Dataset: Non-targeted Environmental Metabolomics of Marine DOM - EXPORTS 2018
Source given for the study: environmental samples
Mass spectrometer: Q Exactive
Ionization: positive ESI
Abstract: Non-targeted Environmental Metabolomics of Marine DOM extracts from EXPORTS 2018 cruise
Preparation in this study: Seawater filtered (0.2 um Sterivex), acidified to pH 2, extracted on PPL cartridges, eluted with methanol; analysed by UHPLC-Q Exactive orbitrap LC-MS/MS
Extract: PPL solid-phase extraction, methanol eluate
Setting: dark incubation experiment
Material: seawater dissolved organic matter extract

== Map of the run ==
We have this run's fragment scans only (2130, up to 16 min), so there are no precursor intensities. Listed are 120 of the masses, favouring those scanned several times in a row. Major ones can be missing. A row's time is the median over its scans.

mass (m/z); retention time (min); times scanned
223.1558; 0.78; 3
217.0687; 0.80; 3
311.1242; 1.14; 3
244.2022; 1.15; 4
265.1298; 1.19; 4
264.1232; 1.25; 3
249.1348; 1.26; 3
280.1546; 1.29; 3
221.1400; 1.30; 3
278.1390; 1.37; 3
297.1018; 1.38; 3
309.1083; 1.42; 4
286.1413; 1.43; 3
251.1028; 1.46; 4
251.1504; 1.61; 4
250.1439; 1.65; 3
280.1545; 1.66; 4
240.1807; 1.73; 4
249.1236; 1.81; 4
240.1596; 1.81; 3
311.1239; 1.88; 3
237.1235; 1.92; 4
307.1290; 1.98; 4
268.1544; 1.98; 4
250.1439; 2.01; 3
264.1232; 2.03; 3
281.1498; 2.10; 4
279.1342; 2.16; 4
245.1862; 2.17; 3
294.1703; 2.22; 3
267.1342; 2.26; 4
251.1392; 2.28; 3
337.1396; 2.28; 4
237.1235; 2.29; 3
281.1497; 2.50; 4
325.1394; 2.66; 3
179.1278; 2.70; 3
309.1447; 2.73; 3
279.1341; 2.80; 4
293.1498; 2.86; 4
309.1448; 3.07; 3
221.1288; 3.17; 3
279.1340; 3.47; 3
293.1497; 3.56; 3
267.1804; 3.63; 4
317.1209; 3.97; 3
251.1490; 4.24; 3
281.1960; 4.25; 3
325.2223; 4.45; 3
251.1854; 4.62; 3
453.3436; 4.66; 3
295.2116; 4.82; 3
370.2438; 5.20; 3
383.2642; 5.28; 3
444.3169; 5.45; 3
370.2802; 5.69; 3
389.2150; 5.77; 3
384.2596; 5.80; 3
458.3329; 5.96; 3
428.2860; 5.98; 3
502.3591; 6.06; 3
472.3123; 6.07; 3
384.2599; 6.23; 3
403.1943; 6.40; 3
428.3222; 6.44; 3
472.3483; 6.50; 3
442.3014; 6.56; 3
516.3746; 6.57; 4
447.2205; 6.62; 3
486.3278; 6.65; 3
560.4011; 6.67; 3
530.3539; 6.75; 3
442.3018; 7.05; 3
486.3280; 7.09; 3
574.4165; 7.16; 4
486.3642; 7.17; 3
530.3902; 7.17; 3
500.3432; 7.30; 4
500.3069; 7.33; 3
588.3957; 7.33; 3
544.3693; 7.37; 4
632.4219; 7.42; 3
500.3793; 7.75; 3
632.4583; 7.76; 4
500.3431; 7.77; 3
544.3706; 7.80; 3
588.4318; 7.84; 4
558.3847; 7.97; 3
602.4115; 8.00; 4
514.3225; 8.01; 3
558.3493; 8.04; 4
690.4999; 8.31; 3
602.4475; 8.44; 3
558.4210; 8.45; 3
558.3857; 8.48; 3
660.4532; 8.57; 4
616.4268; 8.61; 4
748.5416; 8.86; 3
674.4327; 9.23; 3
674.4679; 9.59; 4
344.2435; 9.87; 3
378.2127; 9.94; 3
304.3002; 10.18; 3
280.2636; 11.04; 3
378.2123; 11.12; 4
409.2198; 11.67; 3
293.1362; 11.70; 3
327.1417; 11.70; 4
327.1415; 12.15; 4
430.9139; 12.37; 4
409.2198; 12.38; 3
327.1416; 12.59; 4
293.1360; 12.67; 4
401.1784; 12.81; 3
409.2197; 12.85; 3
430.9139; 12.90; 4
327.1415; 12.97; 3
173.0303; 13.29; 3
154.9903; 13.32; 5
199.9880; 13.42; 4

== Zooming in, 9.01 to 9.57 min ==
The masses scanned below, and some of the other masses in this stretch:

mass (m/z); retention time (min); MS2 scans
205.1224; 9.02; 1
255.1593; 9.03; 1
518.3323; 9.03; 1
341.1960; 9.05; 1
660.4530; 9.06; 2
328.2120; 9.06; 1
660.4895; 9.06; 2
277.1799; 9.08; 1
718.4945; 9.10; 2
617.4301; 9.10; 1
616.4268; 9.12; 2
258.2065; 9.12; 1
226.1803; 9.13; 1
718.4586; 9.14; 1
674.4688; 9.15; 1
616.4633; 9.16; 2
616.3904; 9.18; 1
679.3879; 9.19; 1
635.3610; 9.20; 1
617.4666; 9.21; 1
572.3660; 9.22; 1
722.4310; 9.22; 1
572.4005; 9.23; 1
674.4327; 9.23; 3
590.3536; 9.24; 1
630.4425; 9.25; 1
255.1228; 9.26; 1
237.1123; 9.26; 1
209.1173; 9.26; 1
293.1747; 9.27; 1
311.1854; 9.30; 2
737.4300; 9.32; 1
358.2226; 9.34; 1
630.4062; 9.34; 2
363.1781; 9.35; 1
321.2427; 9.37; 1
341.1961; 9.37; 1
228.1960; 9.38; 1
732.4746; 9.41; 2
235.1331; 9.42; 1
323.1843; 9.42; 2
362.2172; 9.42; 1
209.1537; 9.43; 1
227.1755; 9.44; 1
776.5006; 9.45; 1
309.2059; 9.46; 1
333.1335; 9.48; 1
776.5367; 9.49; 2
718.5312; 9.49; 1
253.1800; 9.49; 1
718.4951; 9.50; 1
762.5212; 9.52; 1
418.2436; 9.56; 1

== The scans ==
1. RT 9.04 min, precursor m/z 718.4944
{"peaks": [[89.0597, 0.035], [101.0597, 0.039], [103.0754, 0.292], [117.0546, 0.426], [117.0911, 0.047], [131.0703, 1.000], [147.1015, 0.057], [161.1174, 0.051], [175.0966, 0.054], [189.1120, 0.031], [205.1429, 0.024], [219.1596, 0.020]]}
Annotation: Likely formula C34H68O14 ([M+NH4]+, ion C34H72NO14+).
Peak formulas, by exact mass:
- m/z 175.0966 C8H15O4+
- m/z 161.1174 C8H17O3+
- m/z 147.1015 C7H15O3+
- m/z 131.0703 C6H11O3+
- m/z 117.0911 C6H13O2+
- m/z 117.0546 C5H9O3+
- m/z 103.0754 C5H11O2+

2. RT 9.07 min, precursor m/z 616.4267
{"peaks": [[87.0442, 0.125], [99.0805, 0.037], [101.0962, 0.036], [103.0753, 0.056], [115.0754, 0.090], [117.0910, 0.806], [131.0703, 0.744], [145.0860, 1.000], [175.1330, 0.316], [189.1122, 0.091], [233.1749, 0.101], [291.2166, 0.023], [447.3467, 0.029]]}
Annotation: Likely formula C29H58O12 ([M+NH4]+, ion C29H62NO12+).
Peak formulas, by exact mass:
- m/z 233.1749 C12H25O4+
- m/z 189.1122 C9H17O4+
- m/z 175.1330 C9H19O3+
- m/z 145.0860 C7H13O3+
- m/z 131.0703 C6H11O3+
- m/z 117.0910 C6H13O2+
- m/z 115.0754 C6H11O2+
- m/z 103.0753 C5H11O2+
- m/z 87.0442 C4H7O2+

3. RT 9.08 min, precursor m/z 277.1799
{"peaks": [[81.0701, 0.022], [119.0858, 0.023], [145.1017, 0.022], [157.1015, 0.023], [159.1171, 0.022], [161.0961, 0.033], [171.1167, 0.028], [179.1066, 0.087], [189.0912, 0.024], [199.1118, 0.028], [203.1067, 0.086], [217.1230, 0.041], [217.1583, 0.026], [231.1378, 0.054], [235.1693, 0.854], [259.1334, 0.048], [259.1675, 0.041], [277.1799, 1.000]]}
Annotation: Ion formula C17H25O3+; adduct and structure open.
Peak formulas, by exact mass:
- m/z 277.1799 C17H25O3+ (precursor)
- m/z 235.1693 C15H23O2+
- m/z 231.1378 C15H19O2+
- m/z 217.1230 C14H17O2+
- m/z 203.1067 C13H15O2+
- m/z 179.1066 C11H15O2+

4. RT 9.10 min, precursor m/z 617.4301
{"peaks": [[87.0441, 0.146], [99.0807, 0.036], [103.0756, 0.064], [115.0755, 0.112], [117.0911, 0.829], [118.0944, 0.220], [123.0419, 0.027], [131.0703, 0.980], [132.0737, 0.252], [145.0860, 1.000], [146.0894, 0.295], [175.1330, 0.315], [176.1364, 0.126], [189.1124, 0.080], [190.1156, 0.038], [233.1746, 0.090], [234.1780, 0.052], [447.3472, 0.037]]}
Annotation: Likely formula C29H58O12 ([M+NH4]+, ion C29H62NO12+). The selected precursor is its M+1 isotope peak.

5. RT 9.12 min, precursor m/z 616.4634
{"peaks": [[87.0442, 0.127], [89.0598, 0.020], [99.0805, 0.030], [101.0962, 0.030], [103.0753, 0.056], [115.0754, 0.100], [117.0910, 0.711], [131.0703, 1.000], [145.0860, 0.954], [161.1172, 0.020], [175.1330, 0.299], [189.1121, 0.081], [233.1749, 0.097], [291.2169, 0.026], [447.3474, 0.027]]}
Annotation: [M+NH4]+ of C30H62O11; best candidate, uncertain: PPG (10), CC(O)COC(C)COC(C)COC(C)COC(C)COC(C)COC(C)COC(C)COC(C)COC(C)CO. Class: Organooxygen compounds.
Peak formulas, by exact mass:
- m/z 233.1749 C12H25O4+
- m/z 189.1121 C9H17O4+
- m/z 175.1330 C9H19O3+
- m/z 145.0860 C7H13O3+
- m/z 131.0703 C6H11O3+
- m/z 117.0910 C6H13O2+
- m/z 115.0754 C6H11O2+
- m/z 103.0753 C5H11O2+
- m/z 87.0442 C4H7O2+
Structure candidates for C30H62O11 [M+NH4]+, most likely first:
- PPG (10), CC(O)COC(C)COC(C)COC(C)COC(C)COC(C)COC(C)COC(C)COC(C)COC(C)CO (0.54)
- something else (0.46)

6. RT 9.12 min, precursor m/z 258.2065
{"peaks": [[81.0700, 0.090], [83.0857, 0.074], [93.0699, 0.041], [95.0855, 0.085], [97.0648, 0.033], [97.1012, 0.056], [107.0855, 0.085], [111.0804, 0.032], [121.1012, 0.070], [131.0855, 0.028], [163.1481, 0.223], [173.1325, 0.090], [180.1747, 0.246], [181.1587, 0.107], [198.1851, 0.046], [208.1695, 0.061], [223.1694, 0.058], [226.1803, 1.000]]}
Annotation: Ion formula C14H28NO3+; adduct and structure open. Class: Fatty Acyls.
Peak formulas, by exact mass:
- m/z 226.1803 C13H24NO2+
- m/z 223.1694 C14H23O2+
- m/z 208.1695 C13H22NO+
- m/z 198.1851 C12H24NO+
- m/z 181.1587 C12H21O+
- m/z 180.1747 C12H22N+
- m/z 173.1325 C13H17+
- m/z 163.1481 C12H19+
- m/z 121.1012 C9H13+
- m/z 107.0855 C8H11+
- m/z 97.1012 C7H13+
- m/z 95.0855 C7H11+
- m/z 93.0699 C7H9+
- m/z 83.0857 C6H11+
- m/z 81.0700 C6H9+

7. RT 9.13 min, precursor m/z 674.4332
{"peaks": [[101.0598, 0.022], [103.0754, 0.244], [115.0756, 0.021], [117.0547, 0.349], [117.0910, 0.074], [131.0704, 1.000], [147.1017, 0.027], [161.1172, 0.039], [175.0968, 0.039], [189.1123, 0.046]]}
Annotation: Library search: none. Candidate ion formulas, none certain: C31H64NO14+, score 0.42. Fragments with one fitting formula: 131.0704 C6H11O3+, 117.0910 C6H13O2+, 117.0547 C5H9O3+, 103.0754 C5H11O2+.

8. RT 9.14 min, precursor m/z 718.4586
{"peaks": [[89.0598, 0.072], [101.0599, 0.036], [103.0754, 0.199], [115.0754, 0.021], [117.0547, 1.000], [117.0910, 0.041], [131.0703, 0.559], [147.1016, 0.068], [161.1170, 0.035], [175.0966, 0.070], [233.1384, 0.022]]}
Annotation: Best ion formula, uncertain: C33H68NO15+. The call may need more than this one scan.
Peak formulas, by exact mass:
- m/z 175.0966 C8H15O4+
- m/z 147.1016 C7H15O3+
- m/z 131.0703 C6H11O3+
- m/z 117.0910 C6H13O2+
- m/z 117.0547 C5H9O3+
- m/z 103.0754 C5H11O2+
- m/z 89.0598 C4H9O2+

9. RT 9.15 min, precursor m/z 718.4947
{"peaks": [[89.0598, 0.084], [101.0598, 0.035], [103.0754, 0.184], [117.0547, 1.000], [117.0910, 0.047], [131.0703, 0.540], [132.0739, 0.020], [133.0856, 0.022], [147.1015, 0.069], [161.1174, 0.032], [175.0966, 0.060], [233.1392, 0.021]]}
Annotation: Likely formula C34H68O14 ([M+NH4]+, ion C34H72NO14+).
Peak formulas, by exact mass:
- m/z 175.0966 C8H15O4+
- m/z 147.1015 C7H15O3+
- m/z 131.0703 C6H11O3+
- m/z 117.0910 C6H13O2+
- m/z 117.0547 C5H9O3+
- m/z 103.0754 C5H11O2+
- m/z 89.0598 C4H9O2+

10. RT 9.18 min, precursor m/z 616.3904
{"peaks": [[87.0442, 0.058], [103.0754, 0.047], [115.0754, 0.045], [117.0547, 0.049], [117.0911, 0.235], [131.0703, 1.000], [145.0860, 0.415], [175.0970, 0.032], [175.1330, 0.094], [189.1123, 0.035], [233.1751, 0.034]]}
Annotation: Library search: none. Candidate ion formulas, none certain: C28H58NO13+, score 0.66. Top candidate: [M+NH4]+ of C28H54O13. Under C28H58NO13+: fragment formulas: 175.1330 C9H19O3+, 145.0860 C7H13O3+, 131.0703 C6H11O3+, 117.0911 C6H13O2+, 117.0547 C5H9O3+, 115.0754 C6H11O2+, 103.0754 C5H11O2+, 87.0442 C4H7O2+.

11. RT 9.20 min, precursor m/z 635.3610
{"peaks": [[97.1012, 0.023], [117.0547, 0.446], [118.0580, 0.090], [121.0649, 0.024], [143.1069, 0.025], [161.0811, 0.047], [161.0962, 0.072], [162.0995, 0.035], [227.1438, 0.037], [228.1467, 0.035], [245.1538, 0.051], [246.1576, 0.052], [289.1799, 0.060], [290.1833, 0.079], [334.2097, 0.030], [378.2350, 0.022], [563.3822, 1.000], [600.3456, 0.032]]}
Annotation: Best ion formula, uncertain: C29H56NaO13+. This ion alone may not settle the call.

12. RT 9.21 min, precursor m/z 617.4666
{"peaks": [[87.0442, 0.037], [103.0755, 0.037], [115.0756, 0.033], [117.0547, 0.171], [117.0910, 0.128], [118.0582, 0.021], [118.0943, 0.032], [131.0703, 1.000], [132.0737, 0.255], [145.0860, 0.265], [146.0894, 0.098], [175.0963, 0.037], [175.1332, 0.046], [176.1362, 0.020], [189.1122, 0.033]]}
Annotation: [M+NH4]+ of C30H62O11; best candidate, uncertain: PPG (10), CC(O)COC(C)COC(C)COC(C)COC(C)COC(C)COC(C)COC(C)COC(C)COC(C)CO. Class: Organooxygen compounds. The selected precursor is its M+1 isotope peak.

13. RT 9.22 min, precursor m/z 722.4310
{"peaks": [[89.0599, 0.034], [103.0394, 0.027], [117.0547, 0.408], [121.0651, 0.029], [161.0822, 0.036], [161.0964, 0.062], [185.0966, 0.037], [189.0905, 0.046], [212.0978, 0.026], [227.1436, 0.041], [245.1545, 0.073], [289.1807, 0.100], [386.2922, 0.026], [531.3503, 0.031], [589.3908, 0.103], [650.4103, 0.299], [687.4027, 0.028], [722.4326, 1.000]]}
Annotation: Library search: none. Formula: undetermined. Fragments with one fitting formula: 161.0822 C8H9N4+, 121.0651 C8H9O+, 117.0547 C5H9O3+, 103.0394 C4H7O3+, 89.0599 C4H9O2+.

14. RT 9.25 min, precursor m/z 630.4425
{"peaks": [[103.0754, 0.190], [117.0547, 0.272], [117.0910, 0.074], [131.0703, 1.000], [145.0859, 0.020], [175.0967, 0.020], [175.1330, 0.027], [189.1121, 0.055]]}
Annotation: Likely formula C30H60O12 ([M+NH4]+, ion C30H64NO12+).
Peak formulas, by exact mass:
- m/z 189.1121 C9H17O4+
- m/z 131.0703 C6H11O3+
- m/z 117.0910 C6H13O2+
- m/z 117.0547 C5H9O3+
- m/z 103.0754 C5H11O2+

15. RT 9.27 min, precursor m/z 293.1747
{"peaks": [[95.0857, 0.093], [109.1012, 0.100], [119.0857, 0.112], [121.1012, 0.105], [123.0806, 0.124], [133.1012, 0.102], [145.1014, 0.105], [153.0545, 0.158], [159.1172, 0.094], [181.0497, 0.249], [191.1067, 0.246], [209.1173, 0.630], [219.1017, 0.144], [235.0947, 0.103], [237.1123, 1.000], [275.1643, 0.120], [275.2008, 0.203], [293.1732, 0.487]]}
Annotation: Ion formula C17H25O4+; adduct and structure open. This scan alone may not settle the call.
Peak formulas, by exact mass:
- m/z 293.1732 C17H25O4+ (precursor)
- m/z 275.1643 C17H23O3+
- m/z 237.1123 C13H17O4+
- m/z 219.1017 C13H15O3+
- m/z 209.1173 C12H17O3+
- m/z 191.1067 C12H15O2+
- m/z 181.0497 C9H9O4+
- m/z 159.1172 C12H15+
- m/z 153.0545 C8H9O3+
- m/z 145.1014 C11H13+
- m/z 133.1012 C10H13+
- m/z 123.0806 C8H11O+
- m/z 121.1012 C9H13+
- m/z 119.0857 C9H11+
- m/z 109.1012 C8H13+
- m/z 95.0857 C7H11+

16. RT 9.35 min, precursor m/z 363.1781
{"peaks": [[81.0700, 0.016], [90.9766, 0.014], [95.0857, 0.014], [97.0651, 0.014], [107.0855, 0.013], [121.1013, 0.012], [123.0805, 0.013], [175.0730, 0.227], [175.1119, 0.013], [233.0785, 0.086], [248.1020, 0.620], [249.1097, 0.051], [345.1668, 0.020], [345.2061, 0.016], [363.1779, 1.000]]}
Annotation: Likely formula C18H28O6 ([M+Na]+, ion C18H28NaO6+).
Peak formulas, by exact mass:
- m/z 363.1779 C18H28NaO6+ (precursor)
- m/z 249.1097 C12H18NaO4+
- m/z 248.1020 C12H17NaO4+•
- m/z 233.0785 C11H14NaO4+
- m/z 175.0730 C9H12NaO2+

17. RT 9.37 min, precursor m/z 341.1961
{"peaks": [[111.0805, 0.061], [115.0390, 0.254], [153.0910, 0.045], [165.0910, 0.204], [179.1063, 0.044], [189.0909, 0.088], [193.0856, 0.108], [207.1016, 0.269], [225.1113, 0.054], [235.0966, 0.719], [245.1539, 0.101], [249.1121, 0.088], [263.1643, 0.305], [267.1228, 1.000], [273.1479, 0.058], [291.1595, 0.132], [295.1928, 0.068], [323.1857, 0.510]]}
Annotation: Elutes with scan 16, and together they fit one molecule, C18H28O6, as [M+Na]+ there and [M+H]+ here. So this ion is probably C18H29O6+.
Peak formulas, by exact mass:
- m/z 323.1857 C18H27O5+
- m/z 291.1595 C17H23O4+
- m/z 273.1479 C17H21O3+
- m/z 267.1228 C14H19O5+
- m/z 263.1643 C16H23O3+
- m/z 245.1539 C16H21O2+
- m/z 225.1113 C12H17O4+
- m/z 207.1016 C12H15O3+
- m/z 193.0856 C11H13O3+
- m/z 179.1063 C11H15O2+
- m/z 165.0910 C10H13O2+
- m/z 153.0910 C9H13O2+
- m/z 115.0390 C5H7O3+
- m/z 111.0805 C7H11O+

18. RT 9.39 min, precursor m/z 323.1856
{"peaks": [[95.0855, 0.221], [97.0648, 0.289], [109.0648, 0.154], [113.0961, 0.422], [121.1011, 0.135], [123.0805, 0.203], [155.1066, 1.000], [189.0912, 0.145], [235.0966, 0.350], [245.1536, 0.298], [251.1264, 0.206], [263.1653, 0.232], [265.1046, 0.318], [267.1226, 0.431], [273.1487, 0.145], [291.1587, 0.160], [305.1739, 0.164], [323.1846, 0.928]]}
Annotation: Ion formula C18H27O5+; adduct and structure open.
Peak formulas, by exact mass:
- m/z 323.1846 C18H27O5+ (precursor)
- m/z 291.1587 C17H23O4+
- m/z 273.1487 C17H21O3+
- m/z 267.1226 C14H19O5+
- m/z 245.1536 C16H21O2+
- m/z 235.0966 C13H15O4+
- m/z 189.0912 C12H13O2+
- m/z 155.1066 C9H15O2+
- m/z 123.0805 C8H11O+
- m/z 121.1011 C9H13+
- m/z 113.0961 C7H13O+
- m/z 109.0648 C7H9O+
- m/z 97.0648 C6H9O+
- m/z 95.0855 C7H11+

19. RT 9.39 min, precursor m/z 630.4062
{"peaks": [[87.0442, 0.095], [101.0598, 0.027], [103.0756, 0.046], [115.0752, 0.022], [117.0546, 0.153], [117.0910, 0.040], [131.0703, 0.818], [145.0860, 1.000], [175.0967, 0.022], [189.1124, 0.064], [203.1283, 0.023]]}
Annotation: Likely formula C29H56O13 ([M+NH4]+, ion C29H60NO13+).
Peak formulas, by exact mass:
- m/z 189.1124 C9H17O4+
- m/z 145.0860 C7H13O3+
- m/z 131.0703 C6H11O3+
- m/z 117.0910 C6H13O2+
- m/z 117.0546 C5H9O3+
- m/z 103.0756 C5H11O2+
- m/z 87.0442 C4H7O2+

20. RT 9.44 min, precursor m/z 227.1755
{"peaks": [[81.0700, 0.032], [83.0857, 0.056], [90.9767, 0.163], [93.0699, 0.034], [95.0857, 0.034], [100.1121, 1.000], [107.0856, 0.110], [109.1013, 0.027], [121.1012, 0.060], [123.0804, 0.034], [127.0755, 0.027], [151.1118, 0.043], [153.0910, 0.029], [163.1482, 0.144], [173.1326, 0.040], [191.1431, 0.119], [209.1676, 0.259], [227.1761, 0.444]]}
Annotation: Ion formula C12H23N2O2+; adduct and structure open.
Peak formulas, by exact mass:
- m/z 227.1761 C12H23N2O2+ (precursor)
- m/z 151.1118 C10H15O+
- m/z 121.1012 C9H13+
- m/z 107.0856 C8H11+
- m/z 100.1121 C6H14N+
- m/z 83.0857 C6H11+

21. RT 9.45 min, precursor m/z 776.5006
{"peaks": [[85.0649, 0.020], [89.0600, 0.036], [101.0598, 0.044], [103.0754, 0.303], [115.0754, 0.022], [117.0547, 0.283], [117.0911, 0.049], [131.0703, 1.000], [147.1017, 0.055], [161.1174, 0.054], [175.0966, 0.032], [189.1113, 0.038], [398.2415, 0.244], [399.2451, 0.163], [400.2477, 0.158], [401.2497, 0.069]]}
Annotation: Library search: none. Formula: undetermined. Fragments with one fitting formula: 161.1174 C8H17O3+, 147.1017 C7H15O3+, 131.0703 C6H11O3+, 117.0547 C5H9O3+, 103.0754 C5H11O2+.

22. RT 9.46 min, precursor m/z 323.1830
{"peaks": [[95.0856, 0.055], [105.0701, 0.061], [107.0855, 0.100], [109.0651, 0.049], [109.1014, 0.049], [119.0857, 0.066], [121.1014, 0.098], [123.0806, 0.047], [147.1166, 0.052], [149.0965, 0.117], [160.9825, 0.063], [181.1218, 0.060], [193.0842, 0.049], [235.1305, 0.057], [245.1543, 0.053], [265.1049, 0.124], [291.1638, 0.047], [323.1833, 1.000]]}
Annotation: Best ion formula, uncertain: C16H28NaO5+.
Peak formulas, by exact mass:
- m/z 323.1833 C16H28NaO5+ (precursor)
- m/z 265.1049 C12H18NaO5+
- m/z 245.1543 C16H21O2+
- m/z 235.1305 C12H20NaO3+
- m/z 193.0842 C9H14NaO3+
- m/z 181.1218 C11H17O2+
- m/z 149.0965 C10H13O+
- m/z 147.1166 C11H15+
- m/z 123.0806 C8H11O+
- m/z 121.1014 C9H13+
- m/z 119.0857 C9H11+
- m/z 109.1014 C8H13+
- m/z 109.0651 C7H9O+
- m/z 107.0855 C8H11+
- m/z 105.0701 C8H9+
- m/z 95.0856 C7H11+

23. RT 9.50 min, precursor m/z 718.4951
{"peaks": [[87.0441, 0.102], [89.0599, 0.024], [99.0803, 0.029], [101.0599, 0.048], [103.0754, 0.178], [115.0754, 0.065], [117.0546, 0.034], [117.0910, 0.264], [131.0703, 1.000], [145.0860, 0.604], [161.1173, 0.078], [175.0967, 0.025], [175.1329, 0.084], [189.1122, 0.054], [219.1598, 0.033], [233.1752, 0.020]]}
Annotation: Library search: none. Candidate ion formulas, none certain: C34H72NO14+, score 0.32. Fragments with one fitting formula: 161.1173 C8H17O3+, 145.0860 C7H13O3+, 131.0703 C6H11O3+, 117.0910 C6H13O2+, 115.0754 C6H11O2+, 103.0754 C5H11O2+, 87.0441 C4H7O2+.

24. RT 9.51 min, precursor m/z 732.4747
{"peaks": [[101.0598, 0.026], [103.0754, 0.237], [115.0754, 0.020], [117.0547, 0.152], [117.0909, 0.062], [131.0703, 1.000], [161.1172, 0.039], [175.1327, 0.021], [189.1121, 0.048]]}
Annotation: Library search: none. Candidate ion formulas, none certain: C34H70NO15+, score 0.69. Top candidate: [M+NH4]+ of C34H66O15. Under C34H70NO15+: assigned product ions: 189.1121 C9H17O4+, 131.0703 C6H11O3+, 117.0909 C6H13O2+, 117.0547 C5H9O3+, 103.0754 C5H11O2+.

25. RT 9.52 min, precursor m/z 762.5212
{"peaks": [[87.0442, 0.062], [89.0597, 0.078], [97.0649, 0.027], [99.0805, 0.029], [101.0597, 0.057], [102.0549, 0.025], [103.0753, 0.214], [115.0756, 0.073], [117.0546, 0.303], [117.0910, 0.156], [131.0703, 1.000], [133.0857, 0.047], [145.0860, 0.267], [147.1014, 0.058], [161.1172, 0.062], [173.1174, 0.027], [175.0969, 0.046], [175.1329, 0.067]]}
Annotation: Likely formula C36H72O15 ([M+NH4]+, ion C36H76NO15+). Class: Carboxylic acids and derivatives.
Peak formulas, by exact mass:
- m/z 175.1329 C9H19O3+
- m/z 175.0969 C8H15O4+
- m/z 161.1172 C8H17O3+
- m/z 147.1014 C7H15O3+
- m/z 145.0860 C7H13O3+
- m/z 133.0857 C6H13O3+
- m/z 131.0703 C6H11O3+
- m/z 117.0910 C6H13O2+
- m/z 117.0546 C5H9O3+
- m/z 115.0756 C6H11O2+
- m/z 103.0753 C5H11O2+
- m/z 101.0597 C5H9O2+
- m/z 89.0597 C4H9O2+
- m/z 87.0442 C4H7O2+

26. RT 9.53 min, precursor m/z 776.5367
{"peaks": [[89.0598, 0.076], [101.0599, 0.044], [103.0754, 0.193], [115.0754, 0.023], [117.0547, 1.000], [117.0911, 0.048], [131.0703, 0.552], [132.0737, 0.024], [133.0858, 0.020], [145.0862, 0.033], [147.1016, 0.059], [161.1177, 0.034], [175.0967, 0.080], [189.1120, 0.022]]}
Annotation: Best ion formula, uncertain: C37H78NO15+.
Peak formulas, by exact mass:
- m/z 175.0967 C8H15O4+
- m/z 147.1016 C7H15O3+
- m/z 131.0703 C6H11O3+
- m/z 117.0911 C6H13O2+
- m/z 117.0547 C5H9O3+
- m/z 103.0754 C5H11O2+
- m/z 101.0599 C5H9O2+
- m/z 89.0598 C4H9O2+

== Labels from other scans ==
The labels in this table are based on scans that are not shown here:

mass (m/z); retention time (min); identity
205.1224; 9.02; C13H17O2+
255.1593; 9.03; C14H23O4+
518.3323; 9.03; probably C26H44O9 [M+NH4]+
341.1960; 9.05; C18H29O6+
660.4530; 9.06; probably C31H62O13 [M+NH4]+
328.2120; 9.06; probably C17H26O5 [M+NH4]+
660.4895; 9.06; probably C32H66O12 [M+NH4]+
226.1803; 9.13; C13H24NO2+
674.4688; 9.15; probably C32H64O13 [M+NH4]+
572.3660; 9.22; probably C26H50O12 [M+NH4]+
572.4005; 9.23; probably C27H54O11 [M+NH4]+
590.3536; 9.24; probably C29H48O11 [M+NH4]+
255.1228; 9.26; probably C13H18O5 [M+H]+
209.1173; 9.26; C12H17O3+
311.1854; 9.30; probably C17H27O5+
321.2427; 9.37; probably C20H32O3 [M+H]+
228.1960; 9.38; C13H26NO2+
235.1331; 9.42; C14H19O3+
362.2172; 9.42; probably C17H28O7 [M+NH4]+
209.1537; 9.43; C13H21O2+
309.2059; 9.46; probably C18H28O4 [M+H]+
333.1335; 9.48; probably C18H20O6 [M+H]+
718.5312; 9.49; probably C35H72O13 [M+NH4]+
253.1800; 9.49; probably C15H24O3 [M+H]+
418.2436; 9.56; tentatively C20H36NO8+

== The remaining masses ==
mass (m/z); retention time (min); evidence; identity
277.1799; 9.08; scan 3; C17H25O3+
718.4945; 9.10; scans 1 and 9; probably C34H68O14 [M+NH4]+
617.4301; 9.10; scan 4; perhaps an isotope peak of C29H62NO12+
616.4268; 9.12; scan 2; probably C29H58O12 [M+NH4]+
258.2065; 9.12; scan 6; C14H28NO3+
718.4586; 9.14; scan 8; tentatively C33H68NO15+
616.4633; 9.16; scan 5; tentatively PPG (10), C30H62O11 [M+NH4]+, usually a lab contaminant
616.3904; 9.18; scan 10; unlabelled
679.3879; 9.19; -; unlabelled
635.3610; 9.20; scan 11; tentatively C29H56NaO13+
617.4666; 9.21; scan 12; perhaps an isotope peak of C30H66NO11+
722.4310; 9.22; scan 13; unlabelled
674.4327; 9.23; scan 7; unlabelled
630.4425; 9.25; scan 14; probably C30H60O12 [M+NH4]+
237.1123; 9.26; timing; probably [M+H-H2O]+ of the molecule that gives 255.1228 (C13H18O5)
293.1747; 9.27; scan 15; probably C17H25O4+
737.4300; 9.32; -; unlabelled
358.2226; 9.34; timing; probably [M+NH4]+ of the molecule that gives 363.1781 (C18H28O6)
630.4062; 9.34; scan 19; probably C29H56O13 [M+NH4]+
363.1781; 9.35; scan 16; probably C18H28O6 [M+Na]+
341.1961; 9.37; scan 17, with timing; probably [M+H]+ of the molecule that gives 363.1781 (C18H28O6)
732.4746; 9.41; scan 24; unlabelled
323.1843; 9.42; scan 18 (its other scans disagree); C18H27O5+
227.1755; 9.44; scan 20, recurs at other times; C12H23N2O2+ (perhaps background, or a peak's tail)
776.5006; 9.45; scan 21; unlabelled
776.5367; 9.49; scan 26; tentatively C37H78NO15+
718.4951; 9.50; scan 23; unlabelled
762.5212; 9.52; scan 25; probably C36H72O15 [M+NH4]+

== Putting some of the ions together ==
- At 9.26 min, 2 masses probably come from one molecule, C13H18O5: 255.1228 [M+H]+ and 237.1123 [M+H-H2O]+.
- At 9.35 min, 3 masses probably come from one molecule, C18H28O6: 363.1781 [M+Na]+, 341.1961 [M+H]+ and 358.2226 [M+NH4]+.